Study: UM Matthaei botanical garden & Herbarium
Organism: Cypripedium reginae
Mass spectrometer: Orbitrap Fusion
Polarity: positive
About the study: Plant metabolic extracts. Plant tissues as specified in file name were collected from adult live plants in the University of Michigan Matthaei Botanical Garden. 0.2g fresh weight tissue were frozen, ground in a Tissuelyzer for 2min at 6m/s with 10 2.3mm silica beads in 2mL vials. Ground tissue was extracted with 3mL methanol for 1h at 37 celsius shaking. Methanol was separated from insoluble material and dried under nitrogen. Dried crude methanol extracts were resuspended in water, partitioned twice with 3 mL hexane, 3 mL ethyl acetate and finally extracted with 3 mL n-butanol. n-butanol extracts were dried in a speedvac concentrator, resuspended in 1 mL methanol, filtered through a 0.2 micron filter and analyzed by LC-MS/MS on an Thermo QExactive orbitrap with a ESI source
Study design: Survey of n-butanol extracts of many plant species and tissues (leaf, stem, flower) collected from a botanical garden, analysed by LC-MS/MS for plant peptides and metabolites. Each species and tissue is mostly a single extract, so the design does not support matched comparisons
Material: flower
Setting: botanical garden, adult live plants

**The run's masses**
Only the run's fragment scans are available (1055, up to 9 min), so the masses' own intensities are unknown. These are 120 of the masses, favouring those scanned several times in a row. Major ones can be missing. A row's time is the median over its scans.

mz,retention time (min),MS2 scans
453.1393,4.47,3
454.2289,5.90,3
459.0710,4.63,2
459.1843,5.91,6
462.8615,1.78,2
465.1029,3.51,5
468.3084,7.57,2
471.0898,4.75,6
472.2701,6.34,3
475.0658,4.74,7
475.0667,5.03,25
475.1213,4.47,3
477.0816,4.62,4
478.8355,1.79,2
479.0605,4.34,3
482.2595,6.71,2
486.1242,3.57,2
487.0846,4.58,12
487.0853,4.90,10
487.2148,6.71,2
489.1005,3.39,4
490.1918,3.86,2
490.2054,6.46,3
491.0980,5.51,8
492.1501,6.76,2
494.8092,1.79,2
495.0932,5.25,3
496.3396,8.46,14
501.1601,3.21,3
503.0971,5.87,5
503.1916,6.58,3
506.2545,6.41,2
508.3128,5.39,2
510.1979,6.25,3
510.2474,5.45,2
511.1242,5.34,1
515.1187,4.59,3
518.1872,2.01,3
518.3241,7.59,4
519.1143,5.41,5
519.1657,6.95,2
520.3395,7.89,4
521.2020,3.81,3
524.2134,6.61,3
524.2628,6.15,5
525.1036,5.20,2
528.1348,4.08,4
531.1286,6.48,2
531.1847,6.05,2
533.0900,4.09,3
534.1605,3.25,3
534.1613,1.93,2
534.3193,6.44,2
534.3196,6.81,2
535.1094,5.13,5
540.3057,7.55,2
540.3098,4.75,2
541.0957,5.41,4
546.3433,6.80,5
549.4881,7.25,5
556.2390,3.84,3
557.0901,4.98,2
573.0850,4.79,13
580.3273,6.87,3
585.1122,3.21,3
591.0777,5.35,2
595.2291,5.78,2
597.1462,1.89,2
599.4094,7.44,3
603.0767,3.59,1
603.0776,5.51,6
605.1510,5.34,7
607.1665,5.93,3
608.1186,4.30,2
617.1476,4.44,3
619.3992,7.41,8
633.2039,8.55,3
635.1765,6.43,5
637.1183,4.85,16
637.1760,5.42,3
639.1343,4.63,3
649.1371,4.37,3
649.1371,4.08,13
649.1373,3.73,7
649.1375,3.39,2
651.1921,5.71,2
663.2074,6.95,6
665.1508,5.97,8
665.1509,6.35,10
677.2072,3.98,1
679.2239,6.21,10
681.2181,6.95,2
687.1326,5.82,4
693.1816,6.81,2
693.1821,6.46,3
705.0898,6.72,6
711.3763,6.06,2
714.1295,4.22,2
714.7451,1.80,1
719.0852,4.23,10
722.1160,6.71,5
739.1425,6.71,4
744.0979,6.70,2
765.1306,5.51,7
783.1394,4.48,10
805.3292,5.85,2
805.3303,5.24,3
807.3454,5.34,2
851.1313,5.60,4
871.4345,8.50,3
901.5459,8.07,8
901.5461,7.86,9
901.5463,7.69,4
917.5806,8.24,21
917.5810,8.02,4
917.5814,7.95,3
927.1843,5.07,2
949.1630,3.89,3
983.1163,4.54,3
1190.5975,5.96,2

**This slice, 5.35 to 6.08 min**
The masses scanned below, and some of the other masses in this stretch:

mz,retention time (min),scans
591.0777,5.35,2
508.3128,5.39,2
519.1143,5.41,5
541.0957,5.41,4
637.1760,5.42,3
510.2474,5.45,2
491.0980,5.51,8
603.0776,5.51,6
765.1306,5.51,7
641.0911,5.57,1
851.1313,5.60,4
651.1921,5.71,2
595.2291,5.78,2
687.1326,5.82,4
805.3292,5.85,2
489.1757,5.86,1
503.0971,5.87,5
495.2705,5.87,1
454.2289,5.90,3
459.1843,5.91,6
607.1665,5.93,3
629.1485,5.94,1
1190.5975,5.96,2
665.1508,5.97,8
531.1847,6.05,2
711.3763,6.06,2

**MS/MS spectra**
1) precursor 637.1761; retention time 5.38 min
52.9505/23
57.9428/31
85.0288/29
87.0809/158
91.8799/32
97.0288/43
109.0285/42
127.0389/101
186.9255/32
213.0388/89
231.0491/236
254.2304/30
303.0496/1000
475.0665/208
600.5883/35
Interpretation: C29H33O16+; most likely C29H32O16 as [M+H]+. No structure assigned.
Assigned peaks: 87.0809 C5H11O+ | 97.0288 C5H5O2+ | 109.0285 C6H5O2+ | 127.0389 C6H7O3+ | 213.0388 C9H9O6+ | 303.0496 C15H11O7+

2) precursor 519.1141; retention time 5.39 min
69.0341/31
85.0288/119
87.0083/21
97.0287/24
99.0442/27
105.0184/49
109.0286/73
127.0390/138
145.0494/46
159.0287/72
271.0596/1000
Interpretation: The ion is C24H23O13+.
Assigned peaks: 85.0288 C4H5O2+ | 105.0184 C3H5O4+ | 109.0286 C6H5O2+ | 127.0390 C6H7O3+ | 145.0494 C6H9O4+ | 159.0287 C6H7O5+ | 271.0596 C15H11O5+

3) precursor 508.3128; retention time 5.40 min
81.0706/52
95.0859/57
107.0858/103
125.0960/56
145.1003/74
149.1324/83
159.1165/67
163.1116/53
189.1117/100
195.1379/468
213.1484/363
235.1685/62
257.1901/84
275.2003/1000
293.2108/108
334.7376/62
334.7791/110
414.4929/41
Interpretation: C24H46NO10+; most likely C24H42O10 as [M+NH4]+. No structure assigned.
Assigned peaks: 81.0706 C6H9+ | 95.0859 C7H11+ | 107.0858 C8H11+ | 125.0960 C8H13O+ | 149.1324 C11H17+ | 159.1165 C12H15+ | 163.1116 C11H15O+ | 189.1117 C9H17O4+ | 195.1379 C12H19O2+ | 213.1484 C12H21O3+ | 257.1901 C18H25O+ | 275.2003 C18H27O2+

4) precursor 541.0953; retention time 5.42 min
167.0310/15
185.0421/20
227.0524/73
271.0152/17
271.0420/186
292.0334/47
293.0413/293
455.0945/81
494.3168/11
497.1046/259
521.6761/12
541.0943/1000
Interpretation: C24H22NaO13+; most likely C24H22O13 as [M+Na]+. No structure assigned.
Assigned peaks: 167.0310 C6H8NaO4+ | 185.0421 C6H10NaO5+ | 227.0524 C8H12NaO6+ | 271.0420 C9H12NaO8+ | 455.0945 C21H20NaO10+ loss of C3H2O3 | 497.1046 C23H22NaO11+ loss of CO2 | 541.0943 precursor
Possible structures for C24H22O13 [M+Na]+ (probability): 0.13 O=C(O)CC(=O)OCC1OC(Oc2c(-c3ccccc3)oc3cc(O)cc(O)c3c2=O)C(O)C(O)C1O (in silico) | 0.87 none of these

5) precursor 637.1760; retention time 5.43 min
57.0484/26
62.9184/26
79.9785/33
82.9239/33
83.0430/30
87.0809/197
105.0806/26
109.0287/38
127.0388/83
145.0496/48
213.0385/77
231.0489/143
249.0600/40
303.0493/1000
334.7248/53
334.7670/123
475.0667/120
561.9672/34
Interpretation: Small ions: 127.0388 C6H7O3+, 87.0809 C5H11O+.

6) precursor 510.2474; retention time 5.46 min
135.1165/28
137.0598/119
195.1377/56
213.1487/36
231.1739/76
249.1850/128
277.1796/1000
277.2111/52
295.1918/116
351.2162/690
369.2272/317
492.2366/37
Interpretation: Unknown.

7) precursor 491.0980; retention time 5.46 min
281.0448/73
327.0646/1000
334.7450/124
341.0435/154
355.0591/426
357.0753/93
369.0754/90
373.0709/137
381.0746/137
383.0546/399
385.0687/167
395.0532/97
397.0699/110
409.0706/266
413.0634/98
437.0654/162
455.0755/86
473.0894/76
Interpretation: Formula candidates: C27H15N4O6+, score 0.09.

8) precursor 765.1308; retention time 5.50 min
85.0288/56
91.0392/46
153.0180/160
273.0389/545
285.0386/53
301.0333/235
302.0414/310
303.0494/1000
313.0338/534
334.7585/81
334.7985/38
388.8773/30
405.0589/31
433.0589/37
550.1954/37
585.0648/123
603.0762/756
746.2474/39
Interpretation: C36H29O19+; most likely C36H28O19 as [M+H]+. No structure assigned. Likely class: Flavonoids.
Assigned peaks: 85.0288 C4H5O2+ | 91.0392 C3H7O3+ | 153.0180 C7H5O4+ | 273.0389 C14H9O6+ | 303.0494 C15H11O7+ | 313.0338 C16H9O7+ | 603.0762 C30H19O14+
Possible structures for C36H28O19 [M+H]+ (probability): 0.06 O=C1c2c(O)cc(O)cc2OC2(c3ccc(OC4OC(CO)C(O)C(O)C4O)c(O)c3)Oc3ccc(-c4oc5cc(O)cc(O)c5c(=O)c4O)cc3OC12O | 0.05 O=C1c2c(O)cc(O)cc2OC2(c3ccc(O)c(O)c3)OC12c1c(O)cc(O)c2c(=O)c(O)c(-c3ccc(OC4OC(CO)C(O)C(O)C4O)c(O)c3)oc12 | 0.03 O=C1c2c(O)cc(O)cc2OC2(c3ccc(O)c(O)c3)Oc3ccc(-c4oc5cc(O)cc(O)c5c(=O)c4OC4OC(CO)C(O)C(O)C4O)cc3OC12O (in silico) | 0.86 none of these

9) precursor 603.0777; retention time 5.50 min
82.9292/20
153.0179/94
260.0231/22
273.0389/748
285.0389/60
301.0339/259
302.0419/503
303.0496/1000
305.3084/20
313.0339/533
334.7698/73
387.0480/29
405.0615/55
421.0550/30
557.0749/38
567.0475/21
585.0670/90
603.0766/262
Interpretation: The ion is C30H19O14+.
Assigned peaks: 153.0179 C7H5O4+ | 273.0389 C14H9O6+ | 285.0389 C15H9O6+ | 301.0339 C15H9O7+ | 302.0419 C15H10O7+• | 303.0496 C15H11O7+ | 313.0339 C16H9O7+ | 405.0615 C22H13O8+ | 585.0670 C30H17O13+ loss of H2O | 603.0766 precursor

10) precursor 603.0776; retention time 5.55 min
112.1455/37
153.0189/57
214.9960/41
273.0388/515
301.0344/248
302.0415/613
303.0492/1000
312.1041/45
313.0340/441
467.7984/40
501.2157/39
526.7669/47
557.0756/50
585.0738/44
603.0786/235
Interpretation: The ion is C30H19O14+.
Assigned peaks: 153.0189 C7H5O4+ | 273.0388 C14H9O6+ | 301.0344 C15H9O7+ | 302.0415 C15H10O7+• | 313.0340 C16H9O7+ | 603.0786 precursor

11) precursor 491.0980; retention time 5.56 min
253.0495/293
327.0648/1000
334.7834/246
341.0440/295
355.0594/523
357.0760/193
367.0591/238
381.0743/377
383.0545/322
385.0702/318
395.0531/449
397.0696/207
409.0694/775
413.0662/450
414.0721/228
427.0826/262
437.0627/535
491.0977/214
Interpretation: Precursor loses CH2O2 + H2O to 427.0826.

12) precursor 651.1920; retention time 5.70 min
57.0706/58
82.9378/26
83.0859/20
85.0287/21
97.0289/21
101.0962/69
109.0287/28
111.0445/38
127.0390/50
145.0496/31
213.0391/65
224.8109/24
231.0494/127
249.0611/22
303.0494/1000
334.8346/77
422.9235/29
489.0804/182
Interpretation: C30H35O16+; most likely C30H34O16 as [M+H]+. No structure assigned. Likely class: Flavonoids.
Assigned peaks: 57.0706 C4H9+ | 101.0962 C6H13O+ | 127.0390 C6H7O3+ | 213.0391 C9H9O6+ | 231.0494 C9H11O7+ | 303.0494 C15H11O7+

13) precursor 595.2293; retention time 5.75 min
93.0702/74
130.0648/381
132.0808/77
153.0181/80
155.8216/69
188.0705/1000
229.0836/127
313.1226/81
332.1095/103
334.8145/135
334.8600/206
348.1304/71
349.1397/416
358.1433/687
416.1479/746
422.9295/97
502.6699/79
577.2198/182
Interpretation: Precursor loses H2O to 577.2198. Small ions: 153.0181 C7H5O4+, 132.0808 C9H10N+, 130.0648 C9H8N+, 93.0702 C7H9+. Often a marker: 130.0648 (indole methylene); isomers are possible.

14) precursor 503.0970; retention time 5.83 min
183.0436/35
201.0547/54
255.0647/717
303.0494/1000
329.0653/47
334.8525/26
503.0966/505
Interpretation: Formula candidates: C27H19O10+, score 0.72; C19H23N2O12S+, score 0.19. Under C27H19O10+: fragments: 329.0653 C17H13O7+, 303.0494 C15H11O7+, 255.0647 C15H11O4+, 201.0547 C12H9O3+.

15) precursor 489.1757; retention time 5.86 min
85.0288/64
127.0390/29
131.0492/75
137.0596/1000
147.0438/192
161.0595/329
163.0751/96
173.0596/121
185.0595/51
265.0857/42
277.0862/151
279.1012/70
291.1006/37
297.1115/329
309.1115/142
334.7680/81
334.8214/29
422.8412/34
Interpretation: The ion is C25H29O10+.
Assigned peaks: 85.0288 C4H5O2+ | 131.0492 C9H7O+ | 137.0596 C8H9O2+ | 147.0438 C9H7O2+ | 161.0595 C10H9O2+ | 163.0751 C10H11O2+ | 173.0596 C11H9O2+ | 185.0595 C12H9O2+ | 265.0857 C17H13O3+ | 277.0862 C18H13O3+ | 279.1012 C18H15O3+ | 297.1115 C18H17O4+ | 309.1115 C19H17O4+

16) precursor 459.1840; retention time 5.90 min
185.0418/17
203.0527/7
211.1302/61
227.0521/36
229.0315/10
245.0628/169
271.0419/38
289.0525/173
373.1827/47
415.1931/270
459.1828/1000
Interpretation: C19H32NaO11+; most likely C19H32O11 as [M+Na]+. No structure assigned.
Assigned peaks: 185.0418 C6H10NaO5+ | 211.1302 C10H20NaO3+ | 227.0521 C8H12NaO6+ | 245.0628 C8H14NaO7+ | 271.0419 C9H12NaO8+ | 289.0525 C9H14NaO9+ | 373.1827 C16H30NaO8+ loss of C3H2O3 | 415.1931 C18H32NaO9+ loss of CO2 | 459.1828 precursor

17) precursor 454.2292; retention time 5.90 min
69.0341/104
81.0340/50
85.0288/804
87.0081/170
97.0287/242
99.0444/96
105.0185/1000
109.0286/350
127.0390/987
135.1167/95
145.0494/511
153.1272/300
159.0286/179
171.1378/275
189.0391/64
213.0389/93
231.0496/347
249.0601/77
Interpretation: Appears at about the same time as scan 16, and the two masses fit one molecule, C19H32O11, as [M+Na]+ there and [M+NH4]+ here. The ion is then C19H36NO11+.
Assigned peaks: 69.0341 C4H5O+ | 81.0340 C5H5O+ | 85.0288 C4H5O2+ | 87.0081 C3H3O3+ | 97.0287 C5H5O2+ | 99.0444 C5H7O2+ | 105.0185 C3H5O4+ | 109.0286 C6H5O2+ | 127.0390 C6H7O3+ | 135.1167 C10H15+ | 145.0494 C6H9O4+ | 153.1272 C10H17O+ | 159.0286 C6H7O5+ | 171.1378 C10H19O2+ | 189.0391 C7H9O6+ | 213.0389 C9H9O6+ | 231.0496 C9H11O7+ | 249.0601 C9H13O8+

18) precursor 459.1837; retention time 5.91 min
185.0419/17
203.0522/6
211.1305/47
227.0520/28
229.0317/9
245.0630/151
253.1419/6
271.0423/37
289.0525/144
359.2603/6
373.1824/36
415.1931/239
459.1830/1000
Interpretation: C19H32NaO11+; most likely C19H32O11 as [M+Na]+. No structure assigned.
Assigned peaks: 185.0419 C6H10NaO5+ | 211.1305 C10H20NaO3+ | 227.0520 C8H12NaO6+ | 245.0630 C8H14NaO7+ | 271.0423 C9H12NaO8+ | 289.0525 C9H14NaO9+ | 459.1830 precursor

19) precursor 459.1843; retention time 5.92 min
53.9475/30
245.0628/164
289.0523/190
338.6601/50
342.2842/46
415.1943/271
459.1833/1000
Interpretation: C19H32NaO11+; most likely C19H32O11 as [M+Na]+. No structure assigned. This scan alone may not settle the call.
Assigned peaks: 245.0628 C8H14NaO7+ | 415.1943 C18H32NaO9+ loss of CO2 | 459.1833 precursor

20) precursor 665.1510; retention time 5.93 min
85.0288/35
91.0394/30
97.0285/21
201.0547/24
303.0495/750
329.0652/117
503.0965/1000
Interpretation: Formula candidates: C33H29O15+, score 0.76; C21H33N2O22+, score 0.09. The first would be C33H28O15 as [M+H]+. Under C33H29O15+: fragments: 503.0965 C27H19O10+, 329.0652 C17H13O7+, 303.0495 C15H11O7+.

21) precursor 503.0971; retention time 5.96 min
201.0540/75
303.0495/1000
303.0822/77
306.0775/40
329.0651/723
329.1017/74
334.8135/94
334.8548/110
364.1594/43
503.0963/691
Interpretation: Formula candidates: C19H23N2O12S+, score 0.10.

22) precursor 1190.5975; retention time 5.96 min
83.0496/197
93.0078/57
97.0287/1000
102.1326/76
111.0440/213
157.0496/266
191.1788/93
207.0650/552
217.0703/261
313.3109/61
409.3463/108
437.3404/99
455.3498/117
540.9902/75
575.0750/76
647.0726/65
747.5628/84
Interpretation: C57H92NO25+; most likely C57H88O25 as [M+NH4]+. No structure assigned. This scan alone may not settle the call.
Assigned peaks: 83.0496 C5H7O+ | 97.0287 C5H5O2+ | 111.0440 C6H7O2+ | 157.0496 C7H9O4+ | 191.1788 C14H23+ | 207.0650 C11H11O4+ | 217.0703 C9H13O6+ | 313.3109 C20H41O2+ | 409.3463 C29H45O+ | 747.5628 C41H79O11+

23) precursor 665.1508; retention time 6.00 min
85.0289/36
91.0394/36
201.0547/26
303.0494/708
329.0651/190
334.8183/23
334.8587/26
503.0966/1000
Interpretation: Formula candidates: C33H29O15+, score 0.87. The first would be C33H28O15 as [M+H]+. Under C33H29O15+: assigned product ions: 503.0966 C27H19O10+, 329.0651 C17H13O7+, 303.0494 C15H11O7+.

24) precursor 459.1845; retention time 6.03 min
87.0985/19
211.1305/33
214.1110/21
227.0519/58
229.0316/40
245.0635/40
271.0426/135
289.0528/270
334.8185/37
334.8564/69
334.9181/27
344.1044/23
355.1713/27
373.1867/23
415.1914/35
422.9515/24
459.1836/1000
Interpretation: C19H32NaO11+; most likely C19H32O11 as [M+Na]+. No structure assigned. This scan alone may not settle the call.
Assigned peaks: 211.1305 C10H20NaO3+ | 227.0519 C8H12NaO6+ | 229.0316 C7H10NaO7+ | 245.0635 C8H14NaO7+ | 271.0426 C9H12NaO8+ | 289.0528 C9H14NaO9+ | 373.1867 C18H29O8+ loss of CH3NaO3 | 459.1836 precursor

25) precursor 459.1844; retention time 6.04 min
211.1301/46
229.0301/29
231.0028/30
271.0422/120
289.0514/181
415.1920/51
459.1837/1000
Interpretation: Ion formula probably C19H32NaO11+. This scan alone may not settle the call.

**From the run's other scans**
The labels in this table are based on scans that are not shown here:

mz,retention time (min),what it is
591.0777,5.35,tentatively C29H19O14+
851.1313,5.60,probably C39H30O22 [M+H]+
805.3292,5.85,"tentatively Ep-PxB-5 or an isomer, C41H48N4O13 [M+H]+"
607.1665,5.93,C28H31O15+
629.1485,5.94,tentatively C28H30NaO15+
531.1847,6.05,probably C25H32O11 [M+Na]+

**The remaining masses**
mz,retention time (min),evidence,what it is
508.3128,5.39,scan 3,probably C24H42O10 [M+NH4]+
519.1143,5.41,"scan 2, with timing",probably [M+H]+ of the molecule that gives 541.0957 (C24H22O13)
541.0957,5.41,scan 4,probably C24H22O13 [M+Na]+
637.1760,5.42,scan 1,probably C29H32O16 [M+H]+
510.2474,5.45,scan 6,unassigned
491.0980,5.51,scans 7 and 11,unassigned
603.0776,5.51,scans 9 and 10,C30H19O14+
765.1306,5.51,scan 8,probably C36H28O19 [M+H]+
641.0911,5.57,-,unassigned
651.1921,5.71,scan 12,probably C30H34O16 [M+H]+
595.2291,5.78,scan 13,unassigned
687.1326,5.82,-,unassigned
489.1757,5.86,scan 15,C25H29O10+
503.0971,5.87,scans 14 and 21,unassigned
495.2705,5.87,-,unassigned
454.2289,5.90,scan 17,probably C19H32O11 [M+NH4]+
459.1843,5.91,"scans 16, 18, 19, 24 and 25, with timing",probably [M+Na]+ of the molecule that gives 454.2289 (C19H32O11)
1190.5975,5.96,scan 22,probably C57H88O25 [M+NH4]+
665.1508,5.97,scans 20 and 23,unassigned
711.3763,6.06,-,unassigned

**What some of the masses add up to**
- At 5.41 min, 2 masses probably come from one molecule, C24H22O13: 541.0957 [M+Na]+ and 519.1143 [M+H]+.
- At 5.90 min, 2 masses probably come from one molecule, C19H32O11: 454.2289 [M+NH4]+ and 459.1843 [M+Na]+.